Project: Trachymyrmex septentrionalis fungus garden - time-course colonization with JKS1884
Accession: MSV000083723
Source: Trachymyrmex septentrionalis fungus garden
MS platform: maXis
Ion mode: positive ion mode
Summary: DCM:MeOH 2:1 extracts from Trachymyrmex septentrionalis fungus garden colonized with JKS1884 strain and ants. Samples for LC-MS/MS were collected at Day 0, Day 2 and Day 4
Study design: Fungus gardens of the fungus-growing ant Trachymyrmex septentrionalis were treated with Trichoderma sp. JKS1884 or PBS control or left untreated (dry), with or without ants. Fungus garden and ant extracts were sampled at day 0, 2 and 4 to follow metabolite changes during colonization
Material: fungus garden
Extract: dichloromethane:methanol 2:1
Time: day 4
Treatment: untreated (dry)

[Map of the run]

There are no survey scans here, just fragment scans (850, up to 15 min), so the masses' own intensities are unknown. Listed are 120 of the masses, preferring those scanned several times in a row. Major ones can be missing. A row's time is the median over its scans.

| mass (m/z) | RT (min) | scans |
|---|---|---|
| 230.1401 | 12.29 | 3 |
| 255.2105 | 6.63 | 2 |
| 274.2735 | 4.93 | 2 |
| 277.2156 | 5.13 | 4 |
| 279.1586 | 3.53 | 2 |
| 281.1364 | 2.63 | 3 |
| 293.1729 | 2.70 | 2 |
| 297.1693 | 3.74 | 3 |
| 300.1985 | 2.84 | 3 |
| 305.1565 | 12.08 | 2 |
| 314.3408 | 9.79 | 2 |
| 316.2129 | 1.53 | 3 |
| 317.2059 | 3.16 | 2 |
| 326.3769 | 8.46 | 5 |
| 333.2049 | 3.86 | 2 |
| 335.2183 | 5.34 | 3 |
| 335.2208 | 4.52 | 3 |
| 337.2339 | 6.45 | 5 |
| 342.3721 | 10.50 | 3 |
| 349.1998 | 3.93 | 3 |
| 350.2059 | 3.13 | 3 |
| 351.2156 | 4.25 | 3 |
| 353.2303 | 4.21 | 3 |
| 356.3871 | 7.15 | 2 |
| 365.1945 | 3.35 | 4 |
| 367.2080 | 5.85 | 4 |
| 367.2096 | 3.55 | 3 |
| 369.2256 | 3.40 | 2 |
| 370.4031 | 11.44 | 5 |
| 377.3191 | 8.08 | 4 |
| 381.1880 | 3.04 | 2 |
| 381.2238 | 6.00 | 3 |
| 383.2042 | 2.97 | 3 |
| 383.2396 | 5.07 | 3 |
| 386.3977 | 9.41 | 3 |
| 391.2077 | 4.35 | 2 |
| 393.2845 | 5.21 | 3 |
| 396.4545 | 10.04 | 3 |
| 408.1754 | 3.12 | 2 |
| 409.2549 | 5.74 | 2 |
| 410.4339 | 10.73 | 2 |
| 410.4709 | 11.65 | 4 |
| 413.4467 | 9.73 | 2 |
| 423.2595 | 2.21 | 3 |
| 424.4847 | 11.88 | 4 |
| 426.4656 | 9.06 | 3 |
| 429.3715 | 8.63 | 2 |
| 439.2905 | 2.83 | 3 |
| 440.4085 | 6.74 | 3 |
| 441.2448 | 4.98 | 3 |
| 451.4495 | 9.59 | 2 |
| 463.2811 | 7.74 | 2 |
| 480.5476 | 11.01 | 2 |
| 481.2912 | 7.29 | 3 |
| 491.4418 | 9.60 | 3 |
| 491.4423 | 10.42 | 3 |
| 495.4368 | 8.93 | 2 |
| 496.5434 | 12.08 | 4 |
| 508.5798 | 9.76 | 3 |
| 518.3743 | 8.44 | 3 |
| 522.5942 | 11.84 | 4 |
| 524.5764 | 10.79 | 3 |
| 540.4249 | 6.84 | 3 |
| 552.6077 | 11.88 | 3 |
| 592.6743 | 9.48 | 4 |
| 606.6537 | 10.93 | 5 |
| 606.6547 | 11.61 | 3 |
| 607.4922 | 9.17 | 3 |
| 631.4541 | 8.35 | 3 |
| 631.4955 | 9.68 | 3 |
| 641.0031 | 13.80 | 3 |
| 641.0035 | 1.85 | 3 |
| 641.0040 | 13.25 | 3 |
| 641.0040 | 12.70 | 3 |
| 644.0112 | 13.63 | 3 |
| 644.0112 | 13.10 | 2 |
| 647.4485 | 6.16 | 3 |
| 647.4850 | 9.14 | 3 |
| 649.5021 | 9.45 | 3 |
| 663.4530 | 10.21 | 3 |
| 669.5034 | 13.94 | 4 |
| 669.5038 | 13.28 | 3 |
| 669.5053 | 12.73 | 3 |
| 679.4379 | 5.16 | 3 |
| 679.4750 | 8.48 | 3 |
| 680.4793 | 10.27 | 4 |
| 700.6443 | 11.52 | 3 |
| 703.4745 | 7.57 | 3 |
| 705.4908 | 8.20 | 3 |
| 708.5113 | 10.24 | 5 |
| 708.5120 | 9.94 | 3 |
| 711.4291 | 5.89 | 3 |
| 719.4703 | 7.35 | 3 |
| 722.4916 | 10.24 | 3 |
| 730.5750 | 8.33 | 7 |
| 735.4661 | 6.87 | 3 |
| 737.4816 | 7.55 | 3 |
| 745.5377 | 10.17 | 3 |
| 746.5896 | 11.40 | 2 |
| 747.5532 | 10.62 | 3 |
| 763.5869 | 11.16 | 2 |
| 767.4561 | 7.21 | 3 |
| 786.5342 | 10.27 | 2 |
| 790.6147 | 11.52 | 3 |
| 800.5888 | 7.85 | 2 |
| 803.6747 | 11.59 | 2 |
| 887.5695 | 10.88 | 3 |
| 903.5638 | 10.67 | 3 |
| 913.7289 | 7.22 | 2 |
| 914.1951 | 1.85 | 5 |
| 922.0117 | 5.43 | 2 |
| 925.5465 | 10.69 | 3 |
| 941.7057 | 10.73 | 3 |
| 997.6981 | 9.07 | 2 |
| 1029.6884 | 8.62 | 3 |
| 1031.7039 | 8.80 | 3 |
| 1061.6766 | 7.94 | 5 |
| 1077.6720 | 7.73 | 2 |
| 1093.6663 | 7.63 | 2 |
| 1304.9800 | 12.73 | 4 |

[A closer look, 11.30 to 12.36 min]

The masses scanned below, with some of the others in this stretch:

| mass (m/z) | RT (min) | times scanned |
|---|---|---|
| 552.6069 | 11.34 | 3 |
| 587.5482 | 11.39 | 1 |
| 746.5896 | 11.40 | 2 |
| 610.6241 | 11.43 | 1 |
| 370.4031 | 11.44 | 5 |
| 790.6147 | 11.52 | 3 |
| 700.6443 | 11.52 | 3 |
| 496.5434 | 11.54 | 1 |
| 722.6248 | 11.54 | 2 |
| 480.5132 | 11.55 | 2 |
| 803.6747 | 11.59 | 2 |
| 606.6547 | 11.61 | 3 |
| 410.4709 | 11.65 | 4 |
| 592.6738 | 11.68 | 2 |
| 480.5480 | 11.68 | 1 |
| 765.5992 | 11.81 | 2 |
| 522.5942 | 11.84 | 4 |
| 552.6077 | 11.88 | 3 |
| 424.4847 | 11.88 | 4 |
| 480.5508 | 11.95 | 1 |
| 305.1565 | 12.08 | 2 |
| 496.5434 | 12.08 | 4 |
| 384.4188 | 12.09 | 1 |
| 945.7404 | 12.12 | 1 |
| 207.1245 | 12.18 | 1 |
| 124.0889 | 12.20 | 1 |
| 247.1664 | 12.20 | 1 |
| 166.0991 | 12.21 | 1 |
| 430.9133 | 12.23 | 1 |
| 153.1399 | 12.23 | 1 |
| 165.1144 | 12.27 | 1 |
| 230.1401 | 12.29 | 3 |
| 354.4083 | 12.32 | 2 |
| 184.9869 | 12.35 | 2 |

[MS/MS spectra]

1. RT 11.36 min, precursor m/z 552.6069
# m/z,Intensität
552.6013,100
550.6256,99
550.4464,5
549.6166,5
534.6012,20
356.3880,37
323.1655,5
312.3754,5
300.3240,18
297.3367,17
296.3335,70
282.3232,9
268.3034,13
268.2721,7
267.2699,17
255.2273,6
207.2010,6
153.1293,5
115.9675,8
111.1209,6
Precursor loses H2O to 534.6012. Low-mass fragments fit 153.1293 C10H17O+.

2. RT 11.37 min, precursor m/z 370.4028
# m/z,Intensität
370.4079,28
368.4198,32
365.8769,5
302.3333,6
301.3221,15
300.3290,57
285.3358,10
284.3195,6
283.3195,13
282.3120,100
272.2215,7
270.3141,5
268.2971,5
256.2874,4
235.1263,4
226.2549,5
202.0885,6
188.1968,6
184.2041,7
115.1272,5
Best ion formula, uncertain: C24H52NO+. A better scan would help confirm this. Much of the strong signal is not assigned to this ion.

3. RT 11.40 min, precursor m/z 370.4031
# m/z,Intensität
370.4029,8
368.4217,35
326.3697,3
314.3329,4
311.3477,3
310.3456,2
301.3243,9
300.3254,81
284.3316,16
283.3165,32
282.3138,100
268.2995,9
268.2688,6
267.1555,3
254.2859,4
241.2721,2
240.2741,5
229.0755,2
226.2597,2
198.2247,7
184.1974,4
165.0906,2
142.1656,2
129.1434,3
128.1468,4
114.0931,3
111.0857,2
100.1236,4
Best ion formula, uncertain: C24H52NO+. A better scan would help confirm this.

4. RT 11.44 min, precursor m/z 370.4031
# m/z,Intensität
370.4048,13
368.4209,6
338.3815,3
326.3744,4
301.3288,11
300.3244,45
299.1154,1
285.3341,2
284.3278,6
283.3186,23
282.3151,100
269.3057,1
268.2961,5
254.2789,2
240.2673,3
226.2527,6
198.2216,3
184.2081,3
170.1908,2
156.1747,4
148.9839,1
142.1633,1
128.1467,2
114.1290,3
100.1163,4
Best ion formula, uncertain: C24H52NO+. A better scan would help confirm this.
Peak formulas, by exact mass:
  370.4048 C24H52NO+ precursor
  282.3151 C19H40N+ loss of C5H12O
  226.2527 C15H32N+
  156.1747 C10H22N+

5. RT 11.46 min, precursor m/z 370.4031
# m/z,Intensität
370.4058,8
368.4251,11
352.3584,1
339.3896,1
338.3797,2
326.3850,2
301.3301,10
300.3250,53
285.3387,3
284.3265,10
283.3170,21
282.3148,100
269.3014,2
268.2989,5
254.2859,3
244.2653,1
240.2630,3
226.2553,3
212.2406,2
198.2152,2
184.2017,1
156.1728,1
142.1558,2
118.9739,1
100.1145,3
Best ion formula, uncertain: C24H52NO+. A better scan would help confirm this.

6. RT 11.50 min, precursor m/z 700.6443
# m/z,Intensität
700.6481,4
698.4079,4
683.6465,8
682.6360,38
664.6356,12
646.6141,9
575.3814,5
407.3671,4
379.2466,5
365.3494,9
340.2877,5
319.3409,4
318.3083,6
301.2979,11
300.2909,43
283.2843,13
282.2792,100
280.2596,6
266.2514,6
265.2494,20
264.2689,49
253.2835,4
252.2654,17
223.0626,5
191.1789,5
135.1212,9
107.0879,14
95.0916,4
Ion C42H86NO6+, likely [M+H]+ of C42H85NO6; structure open.
Peak formulas, by exact mass:
  700.6481 C42H86NO6+ precursor
  682.6360 C42H84NO5+ loss of H2O
  646.6141 C42H80NO3+ loss of 3 H2O
  340.2877 C20H38NO3+
  300.2909 C18H38NO2+
  282.2792 C18H36NO+
  264.2689 C18H34N+

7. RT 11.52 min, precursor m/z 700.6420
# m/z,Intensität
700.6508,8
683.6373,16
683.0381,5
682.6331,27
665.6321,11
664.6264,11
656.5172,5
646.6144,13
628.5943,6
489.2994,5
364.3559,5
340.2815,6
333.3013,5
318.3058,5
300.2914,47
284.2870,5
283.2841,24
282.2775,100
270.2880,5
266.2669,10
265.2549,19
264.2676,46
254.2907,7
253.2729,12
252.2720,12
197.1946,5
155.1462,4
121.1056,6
Composition C42H86NO6+; not identified further. A better scan would help confirm this.

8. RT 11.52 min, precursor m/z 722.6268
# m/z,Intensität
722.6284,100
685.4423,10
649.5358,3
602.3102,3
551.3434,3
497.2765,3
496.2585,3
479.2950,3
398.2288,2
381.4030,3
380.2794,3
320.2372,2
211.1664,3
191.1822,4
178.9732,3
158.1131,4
Appears at about the same time as scan 6, and the two masses fit one molecule, C42H85NO6, as [M+H]+ there and [M+Na]+ here. So this ion is probably C42H85NNaO6+.

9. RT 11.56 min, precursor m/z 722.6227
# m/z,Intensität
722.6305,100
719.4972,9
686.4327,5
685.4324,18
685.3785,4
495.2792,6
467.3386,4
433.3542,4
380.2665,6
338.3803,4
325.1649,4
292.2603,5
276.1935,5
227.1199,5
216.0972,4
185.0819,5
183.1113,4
Appears at about the same time as scan 6, and together they fit one molecule, C42H85NO6, as [M+H]+ there and [M+Na]+ here. So this ion is probably C42H85NNaO6+.

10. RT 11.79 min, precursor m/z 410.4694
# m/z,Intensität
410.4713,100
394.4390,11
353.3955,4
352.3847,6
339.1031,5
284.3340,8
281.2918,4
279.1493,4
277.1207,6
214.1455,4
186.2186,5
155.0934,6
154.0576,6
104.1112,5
Best ion formula, uncertain: C28H60N+. A better scan would help confirm this.

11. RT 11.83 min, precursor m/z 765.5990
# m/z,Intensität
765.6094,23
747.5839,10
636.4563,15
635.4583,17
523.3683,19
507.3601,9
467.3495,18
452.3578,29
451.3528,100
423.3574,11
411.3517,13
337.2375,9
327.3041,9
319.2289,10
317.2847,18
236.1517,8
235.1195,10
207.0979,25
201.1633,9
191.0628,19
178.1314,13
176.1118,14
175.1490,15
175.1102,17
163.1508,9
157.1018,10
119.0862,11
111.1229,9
Low-mass fragments fit 157.1018 C12H13+, 119.0862 C9H11+.

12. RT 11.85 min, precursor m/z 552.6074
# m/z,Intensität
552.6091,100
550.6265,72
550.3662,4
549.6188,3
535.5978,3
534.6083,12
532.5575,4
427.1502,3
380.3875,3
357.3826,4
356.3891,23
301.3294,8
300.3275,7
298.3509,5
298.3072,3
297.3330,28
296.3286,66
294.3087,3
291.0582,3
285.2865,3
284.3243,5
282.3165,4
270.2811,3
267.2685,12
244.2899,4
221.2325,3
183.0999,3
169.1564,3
Best ion formula, uncertain: C37H78NO+.

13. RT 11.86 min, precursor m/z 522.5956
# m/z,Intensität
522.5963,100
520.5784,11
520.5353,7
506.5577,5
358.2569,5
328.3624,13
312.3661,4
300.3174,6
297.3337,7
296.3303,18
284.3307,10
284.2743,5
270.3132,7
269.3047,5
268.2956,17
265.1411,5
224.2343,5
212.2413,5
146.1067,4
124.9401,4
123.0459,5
Best ion formula, uncertain: C36H76N+.

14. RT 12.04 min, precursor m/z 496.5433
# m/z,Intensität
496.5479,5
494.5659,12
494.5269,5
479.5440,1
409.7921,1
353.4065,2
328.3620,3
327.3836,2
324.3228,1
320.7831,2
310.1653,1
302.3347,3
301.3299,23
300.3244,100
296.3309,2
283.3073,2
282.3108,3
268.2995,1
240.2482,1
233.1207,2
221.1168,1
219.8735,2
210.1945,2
Composition C33H70NO+; not identified further. A better scan would help confirm this.

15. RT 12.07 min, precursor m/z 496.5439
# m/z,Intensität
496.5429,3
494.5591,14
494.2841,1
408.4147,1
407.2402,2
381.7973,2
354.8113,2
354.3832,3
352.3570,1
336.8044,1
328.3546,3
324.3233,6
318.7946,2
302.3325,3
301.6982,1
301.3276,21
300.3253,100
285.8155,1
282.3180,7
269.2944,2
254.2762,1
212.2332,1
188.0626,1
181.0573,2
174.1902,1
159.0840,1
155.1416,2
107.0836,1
Composition C33H70NO+; not identified further. A better scan would help confirm this.

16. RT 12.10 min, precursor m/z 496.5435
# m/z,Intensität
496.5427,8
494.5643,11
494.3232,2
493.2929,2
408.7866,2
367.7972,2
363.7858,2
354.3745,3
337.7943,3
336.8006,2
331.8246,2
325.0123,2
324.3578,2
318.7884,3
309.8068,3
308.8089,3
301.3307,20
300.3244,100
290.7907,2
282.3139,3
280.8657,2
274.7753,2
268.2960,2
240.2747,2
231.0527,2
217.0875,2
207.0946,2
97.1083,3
Composition C33H70NO+; not identified further. A better scan would help confirm this.

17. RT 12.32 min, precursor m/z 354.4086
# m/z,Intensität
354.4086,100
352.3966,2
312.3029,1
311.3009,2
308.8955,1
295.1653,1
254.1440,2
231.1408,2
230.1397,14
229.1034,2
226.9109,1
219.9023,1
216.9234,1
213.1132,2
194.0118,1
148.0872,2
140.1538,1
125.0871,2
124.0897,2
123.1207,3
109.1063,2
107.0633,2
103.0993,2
Best ion formula, uncertain: C24H52N+.

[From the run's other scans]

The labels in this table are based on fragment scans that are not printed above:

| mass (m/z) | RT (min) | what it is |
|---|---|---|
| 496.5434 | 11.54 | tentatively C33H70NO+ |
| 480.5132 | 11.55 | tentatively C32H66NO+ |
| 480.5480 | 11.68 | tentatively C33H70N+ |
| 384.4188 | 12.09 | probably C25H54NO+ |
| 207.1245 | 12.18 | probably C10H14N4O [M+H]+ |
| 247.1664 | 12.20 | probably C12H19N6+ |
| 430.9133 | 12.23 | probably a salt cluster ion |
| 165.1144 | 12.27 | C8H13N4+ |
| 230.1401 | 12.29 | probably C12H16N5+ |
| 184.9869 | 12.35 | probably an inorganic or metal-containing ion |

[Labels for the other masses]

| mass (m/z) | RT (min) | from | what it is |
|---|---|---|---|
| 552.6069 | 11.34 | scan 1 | no label |
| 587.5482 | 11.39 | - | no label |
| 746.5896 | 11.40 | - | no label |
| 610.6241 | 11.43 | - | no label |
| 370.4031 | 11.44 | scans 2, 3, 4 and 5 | tentatively C24H52NO+ (the spectrum may be mixed) |
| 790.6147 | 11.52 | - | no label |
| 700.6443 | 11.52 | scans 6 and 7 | probably C42H85NO6 [M+H]+ |
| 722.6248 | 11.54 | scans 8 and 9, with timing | probably [M+Na]+ of the molecule that gives 700.6443 (C42H85NO6) |
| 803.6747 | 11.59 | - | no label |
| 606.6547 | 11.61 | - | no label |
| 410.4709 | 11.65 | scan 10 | tentatively C28H60N+ |
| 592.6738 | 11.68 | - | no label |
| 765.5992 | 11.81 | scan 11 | no label |
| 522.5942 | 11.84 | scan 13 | tentatively C36H76N+ |
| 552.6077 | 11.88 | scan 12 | tentatively C37H78NO+ |
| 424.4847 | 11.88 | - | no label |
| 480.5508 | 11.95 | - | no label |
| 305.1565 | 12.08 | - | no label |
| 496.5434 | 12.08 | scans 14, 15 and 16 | probably C33H70NO+ |
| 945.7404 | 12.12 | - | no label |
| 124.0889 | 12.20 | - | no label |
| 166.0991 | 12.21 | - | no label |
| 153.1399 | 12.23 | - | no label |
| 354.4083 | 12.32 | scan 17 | tentatively C24H52N+ |

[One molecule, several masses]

- At 11.52 min, 2 masses probably come from one molecule, C42H85NO6: 700.6443 [M+H]+ and 722.6248 [M+Na]+.